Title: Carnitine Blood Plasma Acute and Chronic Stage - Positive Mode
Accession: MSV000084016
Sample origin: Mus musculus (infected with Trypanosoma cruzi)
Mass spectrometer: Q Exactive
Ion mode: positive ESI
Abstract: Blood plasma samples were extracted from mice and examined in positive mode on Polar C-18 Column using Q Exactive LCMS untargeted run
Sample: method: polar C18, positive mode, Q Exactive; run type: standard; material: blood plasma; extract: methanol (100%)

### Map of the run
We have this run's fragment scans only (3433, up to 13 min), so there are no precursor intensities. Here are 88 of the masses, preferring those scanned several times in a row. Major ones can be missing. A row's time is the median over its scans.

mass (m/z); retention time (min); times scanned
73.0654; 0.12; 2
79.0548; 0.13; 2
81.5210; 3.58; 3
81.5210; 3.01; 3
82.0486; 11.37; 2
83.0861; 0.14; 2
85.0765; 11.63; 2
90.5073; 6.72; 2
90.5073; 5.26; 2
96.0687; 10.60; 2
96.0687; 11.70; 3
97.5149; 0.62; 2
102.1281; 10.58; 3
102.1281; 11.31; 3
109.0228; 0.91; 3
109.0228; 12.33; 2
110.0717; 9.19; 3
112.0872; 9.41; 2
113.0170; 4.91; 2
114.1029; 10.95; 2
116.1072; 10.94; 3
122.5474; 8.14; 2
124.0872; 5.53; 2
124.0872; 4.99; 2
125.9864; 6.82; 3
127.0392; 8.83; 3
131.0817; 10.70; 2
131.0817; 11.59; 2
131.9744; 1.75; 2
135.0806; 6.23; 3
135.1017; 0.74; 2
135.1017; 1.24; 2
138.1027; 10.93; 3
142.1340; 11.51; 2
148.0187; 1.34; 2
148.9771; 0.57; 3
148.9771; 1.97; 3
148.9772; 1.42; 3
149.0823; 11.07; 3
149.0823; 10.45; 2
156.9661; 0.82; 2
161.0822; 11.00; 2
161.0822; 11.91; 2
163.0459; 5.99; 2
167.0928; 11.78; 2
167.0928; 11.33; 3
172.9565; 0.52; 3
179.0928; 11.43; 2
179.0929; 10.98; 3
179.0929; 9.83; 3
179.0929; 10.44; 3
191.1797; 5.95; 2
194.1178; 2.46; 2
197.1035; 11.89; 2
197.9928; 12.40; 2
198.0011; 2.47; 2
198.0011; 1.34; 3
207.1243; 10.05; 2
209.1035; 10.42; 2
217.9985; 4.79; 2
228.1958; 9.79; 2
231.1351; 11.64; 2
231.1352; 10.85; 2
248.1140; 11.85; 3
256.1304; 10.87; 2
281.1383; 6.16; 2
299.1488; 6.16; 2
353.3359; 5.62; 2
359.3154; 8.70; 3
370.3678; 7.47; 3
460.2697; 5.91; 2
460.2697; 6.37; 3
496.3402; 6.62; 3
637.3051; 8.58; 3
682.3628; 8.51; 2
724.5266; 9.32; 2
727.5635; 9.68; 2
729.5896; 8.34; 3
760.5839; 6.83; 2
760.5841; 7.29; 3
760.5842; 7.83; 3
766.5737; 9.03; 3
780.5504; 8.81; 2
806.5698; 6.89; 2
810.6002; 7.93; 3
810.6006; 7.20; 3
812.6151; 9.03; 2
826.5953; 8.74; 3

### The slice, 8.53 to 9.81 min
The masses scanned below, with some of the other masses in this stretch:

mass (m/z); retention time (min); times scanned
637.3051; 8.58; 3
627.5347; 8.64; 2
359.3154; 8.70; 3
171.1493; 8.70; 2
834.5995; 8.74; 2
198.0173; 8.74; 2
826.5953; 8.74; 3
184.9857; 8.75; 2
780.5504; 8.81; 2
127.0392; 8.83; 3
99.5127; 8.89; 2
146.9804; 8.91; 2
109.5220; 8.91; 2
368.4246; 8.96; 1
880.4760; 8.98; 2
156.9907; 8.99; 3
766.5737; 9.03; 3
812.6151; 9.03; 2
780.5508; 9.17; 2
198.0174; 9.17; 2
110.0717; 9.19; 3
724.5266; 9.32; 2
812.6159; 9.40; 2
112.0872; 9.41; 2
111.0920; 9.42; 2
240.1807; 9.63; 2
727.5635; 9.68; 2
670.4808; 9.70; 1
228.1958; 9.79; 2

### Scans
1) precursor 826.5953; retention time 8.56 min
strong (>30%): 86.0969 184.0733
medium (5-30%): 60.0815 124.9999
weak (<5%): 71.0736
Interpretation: Ion C46H85NO9P+, likely [M+H]+ of C46H84NO9P; structure open.
Assigned peaks:
- 184.0733 C5H15NO4P+
- 124.9999 C2H6O4P+
- 86.0969 C5H12N+
- 60.0815 C3H10N+

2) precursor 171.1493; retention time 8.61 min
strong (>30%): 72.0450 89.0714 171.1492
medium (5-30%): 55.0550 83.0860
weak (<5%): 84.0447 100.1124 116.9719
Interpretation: Ion C9H19N2O+, likely [M+H]+ of C9H18N2O; structure open.
Chance of each structure for C9H18N2O [M+H]+:
- 3-Cyclohexyl-1,1-dimethylurea, CN(C)C(=O)NC1CCCCC1 (27%)
- something else (73%)
Assigned peaks:
- 171.1492 C9H19N2O+ precursor
- 100.1124 C6H14N+ (loss of C3H5NO)
- 89.0714 C3H9N2O+ (loss of C6H10)
- 84.0447 C4H6NO+ (loss of C5H13N)
- 83.0860 C6H11+ (loss of C3H8N2O)
- 72.0450 C3H6NO+ (loss of C6H13N)
- 55.0550 C4H7+

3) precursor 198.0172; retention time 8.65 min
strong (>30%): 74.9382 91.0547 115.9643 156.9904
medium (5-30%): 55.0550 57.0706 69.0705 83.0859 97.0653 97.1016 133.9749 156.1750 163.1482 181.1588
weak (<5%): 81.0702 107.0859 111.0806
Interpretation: No confident formula. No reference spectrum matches.

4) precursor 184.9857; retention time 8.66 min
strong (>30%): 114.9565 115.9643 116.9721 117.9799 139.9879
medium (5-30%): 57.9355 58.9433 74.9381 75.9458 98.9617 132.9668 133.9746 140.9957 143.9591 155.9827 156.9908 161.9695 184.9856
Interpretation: Reads as inorganic or metal-containing ion.

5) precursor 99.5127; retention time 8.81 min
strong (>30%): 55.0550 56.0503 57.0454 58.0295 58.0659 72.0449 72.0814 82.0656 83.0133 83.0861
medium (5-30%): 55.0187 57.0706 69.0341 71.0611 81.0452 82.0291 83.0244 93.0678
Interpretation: No confident formula. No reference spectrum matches.

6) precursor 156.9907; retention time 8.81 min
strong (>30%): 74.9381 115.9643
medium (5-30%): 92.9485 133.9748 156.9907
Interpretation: Reads as inorganic or metal-containing ion.

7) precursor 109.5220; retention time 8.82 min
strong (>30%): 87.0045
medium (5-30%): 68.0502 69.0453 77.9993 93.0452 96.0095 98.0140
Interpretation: No confident formula. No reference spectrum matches.

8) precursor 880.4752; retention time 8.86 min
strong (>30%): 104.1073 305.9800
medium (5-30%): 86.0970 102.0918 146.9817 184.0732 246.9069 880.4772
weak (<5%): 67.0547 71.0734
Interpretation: Fragments with one fitting formula: 104.1073 C5H14NO+, 102.0918 C5H12NO+, 86.0970 C5H12N+. No confident formula. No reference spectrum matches.

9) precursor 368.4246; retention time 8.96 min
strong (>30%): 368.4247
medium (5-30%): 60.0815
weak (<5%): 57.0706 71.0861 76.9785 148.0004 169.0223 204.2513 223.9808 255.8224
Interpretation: Likely docosyl(trimethyl)azanium, CCCCCCCCCCCCCCCCCCCCCC[N+](C)(C)C or a close isomer (C25H54N, [M]+). Likely class: Organonitrogen compounds.
Assigned peaks:
- 368.4247 C25H54N+ precursor
- 71.0861 C5H11+
- 60.0815 C3H10N+
- 57.0706 C4H9+

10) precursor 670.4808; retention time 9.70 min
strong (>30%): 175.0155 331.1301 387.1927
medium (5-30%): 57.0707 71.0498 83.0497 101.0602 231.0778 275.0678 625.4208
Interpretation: Formula candidates: C37H69NO7P+ 0.81; C35H70NNaO7P+ 0.10. If right, neutral C37H68NO7P, [M+H]+. Under C37H69NO7P+: peaks explained: 387.1927 C19H32O6P+, 331.1301 C15H24O6P+, 275.0678 C11H16O6P+, 231.0778 C10H16O4P+, 175.0155 C6H8O4P+, 101.0602 C5H9O2+, 83.0497 C5H7O+, 71.0498 C4H7O+, 57.0707 C4H9+. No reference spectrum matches.

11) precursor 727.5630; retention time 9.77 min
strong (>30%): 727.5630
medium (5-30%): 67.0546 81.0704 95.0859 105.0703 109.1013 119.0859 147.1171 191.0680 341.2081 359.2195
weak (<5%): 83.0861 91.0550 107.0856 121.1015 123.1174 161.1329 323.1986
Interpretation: A weak lead: CE 20:4;O2, C47H76O4, [M+Na]+.
Assigned peaks:
- 727.5630 C47H76NaO4+ precursor
- 359.2195 C20H32NaO4+
- 341.2081 C20H30NaO3+
- 323.1986 C20H28NaO2+
- 191.0680 C9H12NaO3+
- 161.1329 C12H17+
- 147.1171 C11H15+
- 123.1174 C9H15+
- 121.1015 C9H13+
- 119.0859 C9H11+
- 109.1013 C8H13+
- 107.0856 C8H11+
- 105.0703 C8H9+
- 95.0859 C7H11+
- 91.0550 C7H7+
- 83.0861 C6H11+
- 81.0704 C6H9+
- 67.0546 C5H7+

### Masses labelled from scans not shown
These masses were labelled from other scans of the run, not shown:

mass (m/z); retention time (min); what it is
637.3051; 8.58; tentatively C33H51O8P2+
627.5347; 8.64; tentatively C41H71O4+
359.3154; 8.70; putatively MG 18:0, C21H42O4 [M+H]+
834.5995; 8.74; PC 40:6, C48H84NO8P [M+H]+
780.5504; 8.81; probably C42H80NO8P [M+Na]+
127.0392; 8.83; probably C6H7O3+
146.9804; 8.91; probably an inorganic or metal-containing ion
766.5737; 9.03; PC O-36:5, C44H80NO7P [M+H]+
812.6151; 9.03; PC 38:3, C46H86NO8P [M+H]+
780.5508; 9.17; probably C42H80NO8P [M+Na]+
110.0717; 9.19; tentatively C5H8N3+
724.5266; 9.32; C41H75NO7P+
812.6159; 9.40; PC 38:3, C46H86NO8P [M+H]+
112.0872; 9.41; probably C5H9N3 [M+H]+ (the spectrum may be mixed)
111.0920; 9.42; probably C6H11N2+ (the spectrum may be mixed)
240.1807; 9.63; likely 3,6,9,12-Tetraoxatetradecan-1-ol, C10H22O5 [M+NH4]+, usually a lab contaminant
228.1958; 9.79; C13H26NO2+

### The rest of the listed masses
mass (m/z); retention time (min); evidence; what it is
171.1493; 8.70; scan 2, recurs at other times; probably C9H18N2O [M+H]+ (perhaps background, or a peak's tail)
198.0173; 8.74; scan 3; no label
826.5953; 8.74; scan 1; probably C46H84NO9P [M+H]+
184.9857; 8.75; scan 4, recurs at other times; probably an inorganic or metal-containing ion (perhaps background, or a peak's tail)
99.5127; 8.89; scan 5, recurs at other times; no label (perhaps background, or a peak's tail)
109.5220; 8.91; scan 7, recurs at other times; no label (perhaps background, or a peak's tail)
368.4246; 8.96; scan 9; likely docosyl(trimethyl)azanium or an isomer, C25H54N [M]+, usually a lab contaminant
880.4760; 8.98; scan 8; no label
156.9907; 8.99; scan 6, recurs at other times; probably an inorganic or metal-containing ion (perhaps background, or a peak's tail)
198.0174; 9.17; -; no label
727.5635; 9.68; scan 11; tentatively CE 20:4;O2, C47H76O4 [M+Na]+
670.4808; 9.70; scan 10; no label